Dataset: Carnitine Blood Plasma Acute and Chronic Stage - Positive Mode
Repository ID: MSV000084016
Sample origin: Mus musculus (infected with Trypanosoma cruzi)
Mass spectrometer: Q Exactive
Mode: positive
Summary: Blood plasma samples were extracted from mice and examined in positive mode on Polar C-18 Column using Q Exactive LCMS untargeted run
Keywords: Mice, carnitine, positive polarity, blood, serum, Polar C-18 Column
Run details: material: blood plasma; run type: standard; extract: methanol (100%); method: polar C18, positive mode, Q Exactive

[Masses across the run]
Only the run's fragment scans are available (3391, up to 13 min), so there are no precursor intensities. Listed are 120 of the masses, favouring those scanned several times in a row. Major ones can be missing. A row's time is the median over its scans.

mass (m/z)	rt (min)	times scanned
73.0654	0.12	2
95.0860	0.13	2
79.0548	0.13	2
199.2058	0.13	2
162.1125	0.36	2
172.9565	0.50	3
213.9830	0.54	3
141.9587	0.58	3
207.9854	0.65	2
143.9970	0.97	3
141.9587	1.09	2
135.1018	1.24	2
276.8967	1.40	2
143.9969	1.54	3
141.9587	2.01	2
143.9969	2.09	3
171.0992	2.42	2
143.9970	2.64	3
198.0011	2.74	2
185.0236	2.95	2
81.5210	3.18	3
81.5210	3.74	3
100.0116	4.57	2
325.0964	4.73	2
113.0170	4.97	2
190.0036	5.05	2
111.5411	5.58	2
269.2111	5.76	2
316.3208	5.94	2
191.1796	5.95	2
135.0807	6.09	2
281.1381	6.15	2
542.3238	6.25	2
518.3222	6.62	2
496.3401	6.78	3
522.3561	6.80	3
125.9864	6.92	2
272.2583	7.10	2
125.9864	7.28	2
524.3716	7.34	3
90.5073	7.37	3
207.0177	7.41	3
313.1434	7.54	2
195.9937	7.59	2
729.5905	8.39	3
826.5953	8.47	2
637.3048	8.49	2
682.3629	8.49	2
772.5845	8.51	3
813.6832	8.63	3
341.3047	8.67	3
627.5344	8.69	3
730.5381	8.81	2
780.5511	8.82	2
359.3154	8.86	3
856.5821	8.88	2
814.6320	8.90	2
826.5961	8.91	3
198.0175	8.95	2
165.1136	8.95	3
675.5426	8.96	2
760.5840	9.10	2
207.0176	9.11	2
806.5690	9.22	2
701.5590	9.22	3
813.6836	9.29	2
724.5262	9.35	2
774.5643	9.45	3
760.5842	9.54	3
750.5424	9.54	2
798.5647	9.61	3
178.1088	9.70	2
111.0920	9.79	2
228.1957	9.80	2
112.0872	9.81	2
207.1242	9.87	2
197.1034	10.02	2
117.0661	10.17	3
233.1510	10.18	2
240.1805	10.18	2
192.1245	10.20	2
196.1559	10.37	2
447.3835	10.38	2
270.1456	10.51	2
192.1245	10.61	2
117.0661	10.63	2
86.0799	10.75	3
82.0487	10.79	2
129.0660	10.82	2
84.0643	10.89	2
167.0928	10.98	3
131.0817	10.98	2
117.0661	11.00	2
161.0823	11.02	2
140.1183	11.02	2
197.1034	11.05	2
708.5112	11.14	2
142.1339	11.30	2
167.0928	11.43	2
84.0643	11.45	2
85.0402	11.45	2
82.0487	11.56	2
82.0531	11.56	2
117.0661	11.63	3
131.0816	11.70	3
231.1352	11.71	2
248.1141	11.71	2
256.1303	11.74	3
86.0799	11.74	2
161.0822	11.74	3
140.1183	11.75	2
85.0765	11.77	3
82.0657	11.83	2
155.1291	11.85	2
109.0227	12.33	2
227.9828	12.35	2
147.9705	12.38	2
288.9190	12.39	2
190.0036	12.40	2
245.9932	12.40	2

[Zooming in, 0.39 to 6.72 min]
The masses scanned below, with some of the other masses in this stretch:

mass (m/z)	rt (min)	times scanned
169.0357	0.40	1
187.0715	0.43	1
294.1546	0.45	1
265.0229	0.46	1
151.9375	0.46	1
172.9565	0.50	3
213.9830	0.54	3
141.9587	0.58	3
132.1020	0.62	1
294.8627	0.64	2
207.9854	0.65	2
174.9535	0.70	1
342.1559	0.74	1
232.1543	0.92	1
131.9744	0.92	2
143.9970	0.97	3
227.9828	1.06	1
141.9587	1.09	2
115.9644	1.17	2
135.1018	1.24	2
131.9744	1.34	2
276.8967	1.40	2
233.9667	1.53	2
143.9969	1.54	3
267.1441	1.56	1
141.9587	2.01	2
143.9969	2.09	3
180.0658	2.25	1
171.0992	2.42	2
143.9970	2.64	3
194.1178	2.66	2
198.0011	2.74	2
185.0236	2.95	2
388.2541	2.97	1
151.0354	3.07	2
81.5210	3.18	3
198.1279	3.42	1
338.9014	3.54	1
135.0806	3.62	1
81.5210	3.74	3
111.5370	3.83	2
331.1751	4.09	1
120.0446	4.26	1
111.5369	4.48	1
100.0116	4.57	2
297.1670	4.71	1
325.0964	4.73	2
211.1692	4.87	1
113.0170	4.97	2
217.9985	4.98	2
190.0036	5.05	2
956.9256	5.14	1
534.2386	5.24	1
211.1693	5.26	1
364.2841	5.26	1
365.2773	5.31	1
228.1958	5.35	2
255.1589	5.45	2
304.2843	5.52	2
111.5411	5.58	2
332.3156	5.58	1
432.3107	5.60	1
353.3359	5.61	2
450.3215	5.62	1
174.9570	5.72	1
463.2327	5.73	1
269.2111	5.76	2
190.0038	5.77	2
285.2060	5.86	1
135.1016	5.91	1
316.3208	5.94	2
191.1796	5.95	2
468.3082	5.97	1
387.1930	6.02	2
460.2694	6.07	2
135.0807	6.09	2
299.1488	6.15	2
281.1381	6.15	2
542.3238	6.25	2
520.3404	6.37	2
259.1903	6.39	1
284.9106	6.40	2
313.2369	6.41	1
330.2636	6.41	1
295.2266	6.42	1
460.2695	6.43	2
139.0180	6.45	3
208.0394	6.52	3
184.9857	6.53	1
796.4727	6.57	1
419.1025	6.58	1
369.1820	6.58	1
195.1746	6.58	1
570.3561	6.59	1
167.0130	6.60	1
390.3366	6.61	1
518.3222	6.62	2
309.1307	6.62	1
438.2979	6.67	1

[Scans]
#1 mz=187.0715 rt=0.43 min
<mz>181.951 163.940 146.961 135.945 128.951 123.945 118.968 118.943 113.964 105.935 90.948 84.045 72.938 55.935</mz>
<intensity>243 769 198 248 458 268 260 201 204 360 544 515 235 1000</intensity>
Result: Best ion formula, uncertain: C7H11N2O4+. The call may need more than this one scan. Some main peaks are unassigned, so the spectrum may be mixed.

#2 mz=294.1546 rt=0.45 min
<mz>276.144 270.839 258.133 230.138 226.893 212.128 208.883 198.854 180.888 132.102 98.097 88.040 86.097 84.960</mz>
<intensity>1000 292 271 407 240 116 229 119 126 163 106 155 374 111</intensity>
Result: The ion is C12H24NO7+.

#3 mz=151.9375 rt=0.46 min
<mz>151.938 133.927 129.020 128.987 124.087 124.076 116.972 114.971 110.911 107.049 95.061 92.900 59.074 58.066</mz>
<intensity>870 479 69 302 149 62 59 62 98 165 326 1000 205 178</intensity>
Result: Precursor loses H2O to 133.927.

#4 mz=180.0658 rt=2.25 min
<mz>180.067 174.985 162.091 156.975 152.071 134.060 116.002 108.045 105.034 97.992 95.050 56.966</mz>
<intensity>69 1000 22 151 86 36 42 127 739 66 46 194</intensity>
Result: Ion C9H10NO3+, likely [M+H]+ of C9H9NO3; structure open. Some main peaks are unassigned, so the spectrum may be mixed.

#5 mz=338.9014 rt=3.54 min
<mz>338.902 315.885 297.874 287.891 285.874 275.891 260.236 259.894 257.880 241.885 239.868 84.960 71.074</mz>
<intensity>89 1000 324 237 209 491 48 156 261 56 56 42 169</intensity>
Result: Reads as inorganic or metal-containing ion. Estimated probability 0.80.

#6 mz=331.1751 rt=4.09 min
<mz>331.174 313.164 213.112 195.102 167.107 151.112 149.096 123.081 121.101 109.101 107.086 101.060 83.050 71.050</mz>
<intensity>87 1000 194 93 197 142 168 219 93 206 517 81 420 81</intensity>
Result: The ion is C16H27O7+. Estimated probability 0.96.
Annotated peaks:
- 331.174 = C16H27O7+ precursor
- 313.164 = C16H25O6+ (loss of H2O)
- 213.112 = C11H17O4+ (loss of C5H10O3)
- 195.102 = C11H15O3+ (loss of C5H12O4)
- 167.107 = C10H15O2+ (loss of C6H12O5)
- 151.112 = C10H15O+ (loss of C6H12O6)
- 149.096 = C10H13O+ (loss of C6H14O6)
- 123.081 = C8H11O+
- 121.101 = C9H13+
- 109.101 = C8H13+
- 107.086 = C8H11+
- 101.060 = C5H9O2+
- 83.050 = C5H7O+
- 71.050 = C4H7O+

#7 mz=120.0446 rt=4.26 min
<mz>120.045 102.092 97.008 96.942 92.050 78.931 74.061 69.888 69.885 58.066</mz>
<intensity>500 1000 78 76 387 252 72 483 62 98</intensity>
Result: Best ion formula, uncertain: C7H6NO+. The call may need more than this one scan.

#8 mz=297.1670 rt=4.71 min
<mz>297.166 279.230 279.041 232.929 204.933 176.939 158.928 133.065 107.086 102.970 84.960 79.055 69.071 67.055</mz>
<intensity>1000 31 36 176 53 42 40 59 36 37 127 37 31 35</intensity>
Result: By mass alone: 107.086 C8H11+, 79.055 C6H7+, 67.055 C5H7+.

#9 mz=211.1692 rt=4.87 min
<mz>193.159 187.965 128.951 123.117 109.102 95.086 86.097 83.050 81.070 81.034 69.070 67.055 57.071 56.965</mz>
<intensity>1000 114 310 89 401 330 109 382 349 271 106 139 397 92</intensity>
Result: The ion is best explained as C13H23O2+.
Annotated peaks:
- 193.159 = C13H21O+ (loss of H2O)
- 123.117 = C9H15+ (loss of C4H8O2)
- 109.102 = C8H13+ (loss of C5H10O2)
- 95.086 = C7H11+ (loss of C6H12O2)
- 83.050 = C5H7O+ (loss of C8H16O)
- 81.070 = C6H9+ (loss of C7H14O2)
- 81.034 = C5H5O+ (loss of C8H18O)
- 69.070 = C5H9+ (loss of C8H14O2)
- 67.055 = C5H7+ (loss of C8H16O2)
- 57.071 = C4H9+ (loss of C9H14O2)

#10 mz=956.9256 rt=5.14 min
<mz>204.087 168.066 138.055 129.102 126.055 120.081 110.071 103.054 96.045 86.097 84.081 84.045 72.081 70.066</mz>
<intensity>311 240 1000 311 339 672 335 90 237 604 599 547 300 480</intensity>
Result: By mass alone: 120.081 C8H10N+, 110.071 C5H8N3+, 103.054 C8H7+, 96.045 C5H6NO+, 86.097 C5H12N+, 84.081 C5H10N+, 84.045 C4H6NO+, 72.081 C4H10N+, 70.066 C4H8N+. Possible markers: 120.081 (phenylalanine immonium), 110.071 (histidine immonium), 86.097 (leucine or isoleucine immonium).

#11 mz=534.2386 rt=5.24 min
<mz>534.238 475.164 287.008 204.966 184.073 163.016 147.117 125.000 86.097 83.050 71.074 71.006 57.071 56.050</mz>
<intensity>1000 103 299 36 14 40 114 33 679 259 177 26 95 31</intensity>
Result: By mass alone: 147.117 C11H15+, 86.097 C5H12N+, 83.050 C5H7O+, 57.071 C4H9+. Candidate ion formulas, none certain: C24H42NO8P2+ 0.19.

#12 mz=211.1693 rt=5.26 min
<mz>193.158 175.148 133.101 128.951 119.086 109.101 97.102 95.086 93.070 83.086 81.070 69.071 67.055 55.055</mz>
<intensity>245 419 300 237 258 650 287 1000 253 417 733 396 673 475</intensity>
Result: The ion is C13H23O2+. Estimated probability 1.00.
Annotated peaks:
- 175.148 = C13H19+ (loss of 2 H2O)
- 133.101 = C10H13+
- 109.101 = C8H13+ (loss of C5H10O2)
- 97.102 = C7H13+ (loss of C6H10O2)
- 95.086 = C7H11+ (loss of C6H12O2)
- 93.070 = C7H9+ (loss of C6H14O2)
- 83.086 = C6H11+ (loss of C7H12O2)
- 81.070 = C6H9+ (loss of C7H14O2)
- 69.071 = C5H9+ (loss of C8H14O2)
- 67.055 = C5H7+ (loss of C8H16O2)
- 55.055 = C4H7+ (loss of C9H16O2)

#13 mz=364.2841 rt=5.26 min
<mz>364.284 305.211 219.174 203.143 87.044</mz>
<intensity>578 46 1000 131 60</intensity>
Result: [M]+ of C22H38NO3; best candidate, uncertain: CC(C)(C)c1cc(CCC(=O)OCC[N+](C)(C)C)cc(C(C)(C)C)c1O. Estimated probability 0.53. Likely class: Benzene and substituted derivatives.
Structure candidates for C22H38NO3 [M]+, most likely first:
- CC(C)(C)c1cc(CCC(=O)OCC[N+](C)(C)C)cc(C(C)(C)C)c1O, p=0.53
- not listed, p=0.47
Annotated peaks:
- 364.284 = C22H38NO3+ precursor
- 305.211 = C19H29O3+ (loss of C3H9N)
- 219.174 = C15H23O+ (loss of C7H15NO2)
- 203.143 = C14H19O+ (loss of C8H19NO2)
- 87.044 = C4H7O2+

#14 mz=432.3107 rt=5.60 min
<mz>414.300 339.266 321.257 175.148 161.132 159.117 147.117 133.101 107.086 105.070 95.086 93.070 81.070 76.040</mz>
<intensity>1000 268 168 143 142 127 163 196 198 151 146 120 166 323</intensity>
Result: [M+H-H2O]+, C26H43NO5, CC(CCC(=O)NCC(=O)O)C1CCC2C3C(O)CC4CC(O)CCC4(C)C3CCC12C, Glycoursodeoxycholic acid [level 2] Isomers are not excluded.
Annotated peaks:
- 321.257 = C24H33+
- 175.148 = C13H19+
- 159.117 = C12H15+
- 147.117 = C11H15+
- 133.101 = C10H13+
- 107.086 = C8H11+
- 105.070 = C8H9+
- 95.086 = C7H11+
- 93.070 = C7H9+
- 81.070 = C6H9+
- 76.040 = C2H6NO2+

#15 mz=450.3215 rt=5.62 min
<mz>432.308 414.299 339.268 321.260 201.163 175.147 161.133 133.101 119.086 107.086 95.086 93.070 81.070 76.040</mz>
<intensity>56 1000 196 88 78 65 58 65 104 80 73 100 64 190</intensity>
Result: Comes out with scan 14, and the two masses fit one molecule, C26H43NO5, as [M+H-H2O]+ there and [M+H]+ here. The ion is then C26H44NO5+.

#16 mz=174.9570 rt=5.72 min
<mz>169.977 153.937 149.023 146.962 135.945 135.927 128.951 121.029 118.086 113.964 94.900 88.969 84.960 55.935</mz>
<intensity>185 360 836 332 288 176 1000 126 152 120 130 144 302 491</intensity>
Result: Reads as inorganic or metal-containing ion. Estimated probability 0.65.

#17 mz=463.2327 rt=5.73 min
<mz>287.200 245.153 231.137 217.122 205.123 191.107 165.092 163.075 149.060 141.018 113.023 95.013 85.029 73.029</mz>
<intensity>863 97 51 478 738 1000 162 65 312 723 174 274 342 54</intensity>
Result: The ion is C25H35O8+. Estimated probability 0.98.
Annotated peaks:
- 287.200 = C19H27O2+ (loss of C6H8O6)
- 245.153 = C16H21O2+
- 217.122 = C14H17O2+
- 205.123 = C13H17O2+
- 191.107 = C12H15O2+
- 165.092 = C10H13O2+
- 163.075 = C10H11O2+
- 149.060 = C9H9O2+
- 141.018 = C6H5O4+
- 113.023 = C5H5O3+
- 95.013 = C5H3O2+
- 85.029 = C4H5O2+
- 73.029 = C3H5O2+

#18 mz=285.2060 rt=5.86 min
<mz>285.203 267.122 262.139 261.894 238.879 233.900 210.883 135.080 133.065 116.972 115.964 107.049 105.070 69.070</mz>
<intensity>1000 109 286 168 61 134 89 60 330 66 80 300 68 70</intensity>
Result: By mass alone: 69.070 C5H9+.

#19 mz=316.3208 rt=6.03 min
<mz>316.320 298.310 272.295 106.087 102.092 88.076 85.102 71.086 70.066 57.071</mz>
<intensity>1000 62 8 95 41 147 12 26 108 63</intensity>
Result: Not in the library, but it fragments like Lauryldiethanolamine (CCCCCCCCCCCCN(CCO)CCO) offset by +42.0470 = +C3H6. Formula C19H41NO2, [M+H]+. Most simply C3H6 more (longer chain), position undetermined.
Annotated peaks:
- 316.320 = C19H42NO2+ precursor
- 298.310 = C19H40NO+ (loss of H2O)
- 272.295 = C17H38NO+ (loss of C2H4O)
- 106.087 = C4H12NO2+
- 102.092 = C5H12NO+
- 88.076 = C4H10NO+
- 85.102 = C6H13+
- 71.086 = C5H11+
- 70.066 = C4H8N+
- 57.071 = C4H9+

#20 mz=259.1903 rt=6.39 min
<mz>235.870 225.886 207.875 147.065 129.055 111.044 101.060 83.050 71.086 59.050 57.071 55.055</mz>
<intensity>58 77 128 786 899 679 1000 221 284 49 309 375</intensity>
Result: Likely Mono(2-ethylhexyl) adipate, CCCCC(CC)COC(=O)CCCCC(=O)O or a close isomer (C14H26O4, [M+H]+). Estimated probability 0.83. Likely class: Fatty Acyls.
Structure candidates for C14H26O4 [M+H]+, most likely first:
- Mono(2-ethylhexyl) adipate, CCCCC(CC)COC(=O)CCCCC(=O)O, p=0.40
- Diisobutyl adipate, CC(C)COC(=O)CCCCC(=O)OCC(C)C, p=0.04
- not listed, p=0.56
Annotated peaks:
- 147.065 = C6H11O4+ (loss of C8H16)
- 129.055 = C6H9O3+ (loss of C8H18O)
- 111.044 = C6H7O2+
- 101.060 = C5H9O2+ (loss of C9H18O2)
- 83.050 = C5H7O+ (loss of C9H20O3)
- 71.086 = C5H11+ (loss of C9H16O4)
- 59.050 = C3H7O+
- 57.071 = C4H9+
- 55.055 = C4H7+

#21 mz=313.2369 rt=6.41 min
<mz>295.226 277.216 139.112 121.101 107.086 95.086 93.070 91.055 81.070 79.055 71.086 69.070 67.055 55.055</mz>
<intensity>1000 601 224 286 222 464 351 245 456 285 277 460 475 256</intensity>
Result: The ion is C18H33O4+. Estimated probability 1.00.
Structure candidates for C18H32O4 [M+H]+, most likely first:
- CCCCCC(=O)CCCC(=O)CCCCCCCC(=O)O (in silico), p=0.08
- not listed, p=0.92
Annotated peaks:
- 295.226 = C18H31O3+ (loss of H2O)
- 139.112 = C9H15O+ (loss of C9H18O3)
- 121.101 = C9H13+ (loss of C9H20O4)
- 107.086 = C8H11+
- 95.086 = C7H11+
- 93.070 = C7H9+
- 91.055 = C7H7+
- 81.070 = C6H9+
- 79.055 = C6H7+
- 71.086 = C5H11+
- 69.070 = C5H9+
- 67.055 = C5H7+
- 55.055 = C4H7+

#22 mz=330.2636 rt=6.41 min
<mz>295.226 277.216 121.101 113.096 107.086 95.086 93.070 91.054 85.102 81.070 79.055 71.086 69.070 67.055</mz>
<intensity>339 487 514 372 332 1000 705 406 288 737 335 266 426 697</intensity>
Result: Tentatively CCCCCC1OC1CC1OC1CCCCCCCC(=O)O or a related isomer (C18H32O4, [M+NH4]+). Estimated probability 0.52.
Structure candidates for C18H32O4 [M+NH4]+, most likely first:
- CCCCCC1OC1CC1OC1CCCCCCCC(=O)O, p=0.41
- not listed, p=0.59
Annotated peaks:
- 121.101 = C9H13+
- 113.096 = C7H13O+
- 107.086 = C8H11+
- 95.086 = C7H11+
- 93.070 = C7H9+
- 91.054 = C7H7+
- 85.102 = C6H13+
- 81.070 = C6H9+
- 79.055 = C6H7+
- 71.086 = C5H11+
- 69.070 = C5H9+
- 67.055 = C5H7+

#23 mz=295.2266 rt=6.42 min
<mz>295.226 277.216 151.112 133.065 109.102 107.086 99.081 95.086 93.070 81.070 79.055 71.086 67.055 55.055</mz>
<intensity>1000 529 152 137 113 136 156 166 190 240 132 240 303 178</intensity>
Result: Appears at about the same time as scan 22, and together they fit one molecule, C18H32O4, as [M+NH4]+ there and [M+H-H2O]+ here. That would make the ion C18H31O3+.
Annotated peaks:
- 295.226 = C18H31O3+ precursor
- 151.112 = C10H15O+ (loss of C8H16O2)
- 133.065 = C9H9O+
- 109.102 = C8H13+ (loss of C10H18O3)
- 107.086 = C8H11+ (loss of C10H20O3)
- 99.081 = C6H11O+ (loss of C12H20O2)
- 95.086 = C7H11+
- 93.070 = C7H9+
- 81.070 = C6H9+
- 79.055 = C6H7+
- 71.086 = C5H11+
- 67.055 = C5H7+
- 55.055 = C4H7+

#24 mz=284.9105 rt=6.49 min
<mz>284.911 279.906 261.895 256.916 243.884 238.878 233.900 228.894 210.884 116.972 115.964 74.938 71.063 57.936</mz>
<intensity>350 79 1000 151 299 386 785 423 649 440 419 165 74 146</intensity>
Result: Reads as inorganic or metal-containing ion. Estimated probability 0.80.

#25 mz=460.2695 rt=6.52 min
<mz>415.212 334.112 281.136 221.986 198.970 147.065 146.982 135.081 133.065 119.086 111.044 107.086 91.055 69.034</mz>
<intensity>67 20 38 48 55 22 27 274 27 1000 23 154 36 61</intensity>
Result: By mass alone: 119.086 C9H11+, 107.086 C8H11+, 69.034 C4H5O+. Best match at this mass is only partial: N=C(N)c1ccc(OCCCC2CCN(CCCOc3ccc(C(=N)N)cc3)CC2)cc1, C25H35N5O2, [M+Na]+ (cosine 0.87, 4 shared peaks).

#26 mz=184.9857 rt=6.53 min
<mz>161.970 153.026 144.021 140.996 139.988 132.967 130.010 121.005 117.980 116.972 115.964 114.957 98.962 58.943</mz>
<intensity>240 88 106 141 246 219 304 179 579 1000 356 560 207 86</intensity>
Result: Reads as inorganic or metal-containing ion. Estimated probability 0.80.

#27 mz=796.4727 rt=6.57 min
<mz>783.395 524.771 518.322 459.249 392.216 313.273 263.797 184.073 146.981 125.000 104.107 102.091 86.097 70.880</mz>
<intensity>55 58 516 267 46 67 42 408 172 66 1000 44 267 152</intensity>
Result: By mass alone: 104.107 C5H14NO+, 86.097 C5H12N+. Possible markers: 104.107 (choline).

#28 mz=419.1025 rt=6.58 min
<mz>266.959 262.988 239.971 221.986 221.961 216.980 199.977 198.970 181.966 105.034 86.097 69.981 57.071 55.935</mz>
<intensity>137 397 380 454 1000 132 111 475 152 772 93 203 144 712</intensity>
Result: By mass alone: 86.097 C5H12N+, 57.071 C4H9+.

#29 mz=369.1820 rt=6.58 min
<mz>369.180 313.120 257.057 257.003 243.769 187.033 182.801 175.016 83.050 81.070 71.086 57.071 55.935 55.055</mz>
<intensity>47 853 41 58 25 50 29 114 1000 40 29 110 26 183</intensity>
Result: Precursor loses C4H8 to 313.120. Candidate ion formulas, none certain: C19H30O5P+ 0.61. Top candidate: [M+H]+ of C19H29O5P. Under C19H30O5P+: fragment formulas: 313.120 C15H22O5P+, 175.016 C6H8O4P+, 83.050 C5H7O+, 81.070 C6H9+, 57.071 C4H9+, 55.055 C4H7+.

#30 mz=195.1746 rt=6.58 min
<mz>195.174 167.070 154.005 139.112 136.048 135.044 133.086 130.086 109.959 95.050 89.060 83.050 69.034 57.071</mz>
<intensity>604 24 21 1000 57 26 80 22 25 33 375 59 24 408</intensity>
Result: Ion C13H23O+, likely [M+H]+ of C13H22O; structure open. Estimated probability 0.86.
Annotated peaks:
- 195.174 = C13H23O+ precursor
- 139.112 = C9H15O+ (loss of C4H8)
- 83.050 = C5H7O+ (loss of C8H16)
- 57.071 = C4H9+ (loss of C9H14O)

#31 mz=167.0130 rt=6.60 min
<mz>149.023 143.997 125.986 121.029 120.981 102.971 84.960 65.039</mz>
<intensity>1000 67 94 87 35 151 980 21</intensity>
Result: Reads as inorganic or metal-containing ion. This scan alone may not settle the call. Estimated probability 0.78.

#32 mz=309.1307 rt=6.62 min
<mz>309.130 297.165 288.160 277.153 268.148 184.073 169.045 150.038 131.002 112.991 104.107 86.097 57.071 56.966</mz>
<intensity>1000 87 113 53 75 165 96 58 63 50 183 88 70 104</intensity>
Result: By mass alone: 104.107 C5H14NO+, 86.097 C5H12N+, 57.071 C4H9+. Possible markers: 104.107 (choline).

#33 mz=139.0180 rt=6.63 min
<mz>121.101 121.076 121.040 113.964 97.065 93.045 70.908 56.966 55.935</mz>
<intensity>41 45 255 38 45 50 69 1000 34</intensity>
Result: Reads as calcium adduct ion (CaC4H7N2O+). This scan alone may not settle the call. Estimated probability 0.90.

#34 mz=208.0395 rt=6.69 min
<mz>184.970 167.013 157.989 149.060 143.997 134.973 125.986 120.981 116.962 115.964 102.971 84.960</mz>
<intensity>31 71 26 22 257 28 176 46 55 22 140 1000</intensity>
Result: Reads as calcium adduct ion (CaC7H10N3O2+). Estimated probability 0.80.

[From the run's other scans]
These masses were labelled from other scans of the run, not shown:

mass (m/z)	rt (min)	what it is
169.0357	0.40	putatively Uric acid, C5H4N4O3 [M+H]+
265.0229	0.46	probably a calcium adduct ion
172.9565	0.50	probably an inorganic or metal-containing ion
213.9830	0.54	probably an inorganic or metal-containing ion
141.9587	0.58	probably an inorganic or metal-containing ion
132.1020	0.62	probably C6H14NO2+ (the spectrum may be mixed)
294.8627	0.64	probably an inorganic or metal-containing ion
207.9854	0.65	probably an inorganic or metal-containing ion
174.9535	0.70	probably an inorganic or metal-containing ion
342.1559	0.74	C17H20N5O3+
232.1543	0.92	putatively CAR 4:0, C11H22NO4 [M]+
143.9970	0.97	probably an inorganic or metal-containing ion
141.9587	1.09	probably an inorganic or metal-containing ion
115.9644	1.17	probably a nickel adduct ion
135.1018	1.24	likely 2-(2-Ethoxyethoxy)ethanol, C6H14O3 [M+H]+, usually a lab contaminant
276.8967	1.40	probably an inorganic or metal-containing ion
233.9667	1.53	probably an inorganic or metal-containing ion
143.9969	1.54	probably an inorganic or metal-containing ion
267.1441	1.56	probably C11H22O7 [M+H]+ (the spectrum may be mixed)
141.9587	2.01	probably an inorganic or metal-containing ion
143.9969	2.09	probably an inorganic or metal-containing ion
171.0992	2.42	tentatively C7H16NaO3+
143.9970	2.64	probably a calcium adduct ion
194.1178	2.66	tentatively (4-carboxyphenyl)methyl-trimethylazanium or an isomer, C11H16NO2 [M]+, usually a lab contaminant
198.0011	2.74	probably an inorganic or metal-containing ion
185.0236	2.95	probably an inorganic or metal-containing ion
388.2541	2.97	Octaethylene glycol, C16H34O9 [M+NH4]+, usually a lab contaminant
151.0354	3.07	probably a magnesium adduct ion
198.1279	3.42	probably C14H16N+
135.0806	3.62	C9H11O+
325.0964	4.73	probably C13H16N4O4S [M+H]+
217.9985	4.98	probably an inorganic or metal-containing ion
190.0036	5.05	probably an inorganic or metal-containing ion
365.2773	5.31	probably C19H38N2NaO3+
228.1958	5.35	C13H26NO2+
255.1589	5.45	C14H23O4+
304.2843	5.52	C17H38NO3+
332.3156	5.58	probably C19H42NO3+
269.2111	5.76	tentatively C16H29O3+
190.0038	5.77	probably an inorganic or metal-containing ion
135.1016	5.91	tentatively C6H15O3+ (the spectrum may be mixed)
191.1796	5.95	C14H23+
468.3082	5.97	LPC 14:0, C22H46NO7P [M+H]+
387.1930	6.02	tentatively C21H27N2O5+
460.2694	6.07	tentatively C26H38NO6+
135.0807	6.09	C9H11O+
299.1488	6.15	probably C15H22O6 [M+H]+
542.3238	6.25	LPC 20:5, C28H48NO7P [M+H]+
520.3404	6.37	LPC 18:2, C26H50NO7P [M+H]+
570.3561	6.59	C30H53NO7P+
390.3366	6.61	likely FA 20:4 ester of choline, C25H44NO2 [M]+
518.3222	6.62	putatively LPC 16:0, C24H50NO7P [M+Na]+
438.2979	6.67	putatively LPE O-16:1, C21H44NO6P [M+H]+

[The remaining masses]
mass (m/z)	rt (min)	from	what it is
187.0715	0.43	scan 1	tentatively C7H11N2O4+ (the spectrum may be mixed)
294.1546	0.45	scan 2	probably C12H24NO7+
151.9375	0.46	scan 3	unassigned
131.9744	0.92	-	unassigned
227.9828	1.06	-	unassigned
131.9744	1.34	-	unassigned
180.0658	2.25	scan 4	probably C9H9NO3 [M+H]+ (the spectrum may be mixed)
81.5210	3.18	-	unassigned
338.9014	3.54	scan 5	probably an inorganic or metal-containing ion
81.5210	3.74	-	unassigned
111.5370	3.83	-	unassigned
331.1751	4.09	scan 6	C16H27O7+
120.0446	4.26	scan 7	tentatively C7H6NO+
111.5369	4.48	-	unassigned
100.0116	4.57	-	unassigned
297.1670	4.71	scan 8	unassigned
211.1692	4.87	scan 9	C13H23O2+
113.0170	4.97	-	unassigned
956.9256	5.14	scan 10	unassigned
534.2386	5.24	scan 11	unassigned
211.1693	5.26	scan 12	C13H23O2+
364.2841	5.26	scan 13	tentatively CC(C)(C)c1cc(CCC(=O)OCC[N+](C)(C)C)cc(C(C)(C)C)c1O, C22H38NO3 [M]+
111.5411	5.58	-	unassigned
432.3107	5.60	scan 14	putatively Glycoursodeoxycholic acid, C26H43NO5 [M+H-H2O]+
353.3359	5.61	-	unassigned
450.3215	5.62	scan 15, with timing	probably [M+H]+ of the molecule that gives 432.3107 (putatively Glycoursodeoxycholic acid)
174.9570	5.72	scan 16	probably an inorganic or metal-containing ion
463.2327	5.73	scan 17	C25H35O8+
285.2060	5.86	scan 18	unassigned
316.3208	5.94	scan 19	probably C19H41NO2 [M+H]+
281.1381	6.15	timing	probably [M+H-H2O]+ of the molecule that gives 299.1488 (C15H22O6)
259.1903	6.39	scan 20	likely Mono(2-ethylhexyl) adipate or an isomer, C14H26O4 [M+H]+, usually a lab contaminant
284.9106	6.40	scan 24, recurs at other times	probably an inorganic or metal-containing ion (perhaps background, or a peak's tail)
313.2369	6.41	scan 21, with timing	probably [M+H]+ of the molecule that gives 330.2636 (tentatively CCCCCC1OC1CC1OC1CCCCCCCC(=O)O or an isomer)
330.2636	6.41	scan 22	tentatively CCCCCC1OC1CC1OC1CCCCCCCC(=O)O or an isomer, C18H32O4 [M+NH4]+
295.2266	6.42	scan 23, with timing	probably [M+H-H2O]+ of the molecule that gives 330.2636 (tentatively CCCCCC1OC1CC1OC1CCCCCCCC(=O)O or an isomer)
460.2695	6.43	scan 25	unassigned
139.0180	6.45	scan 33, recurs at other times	probably a calcium adduct ion (perhaps background, or a peak's tail)
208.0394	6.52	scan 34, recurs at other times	probably a calcium adduct ion (perhaps background, or a peak's tail)
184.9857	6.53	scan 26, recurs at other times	probably an inorganic or metal-containing ion (perhaps background, or a peak's tail)
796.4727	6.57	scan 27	unassigned
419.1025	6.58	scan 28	unassigned
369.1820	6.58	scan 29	unassigned
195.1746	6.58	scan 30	probably C13H22O [M+H]+
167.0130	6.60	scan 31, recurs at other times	probably an inorganic or metal-containing ion (perhaps background, or a peak's tail)
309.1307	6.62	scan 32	unassigned

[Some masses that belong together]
- At 5.60 min, 2 masses probably come from one molecule, putatively Glycoursodeoxycholic acid (C26H43NO5): 432.3107 [M+H-H2O]+ and 450.3215 [M+H]+.
- At 6.15 min, 2 masses probably come from one molecule, C15H22O6: 299.1488 [M+H]+ and 281.1381 [M+H-H2O]+.
- At 6.41 min, 3 masses probably come from one molecule, tentatively CCCCCC1OC1CC1OC1CCCCCCCC(=O)O or an isomer (C18H32O4): 330.2636 [M+NH4]+, 313.2369 [M+H]+ and 295.2266 [M+H-H2O]+.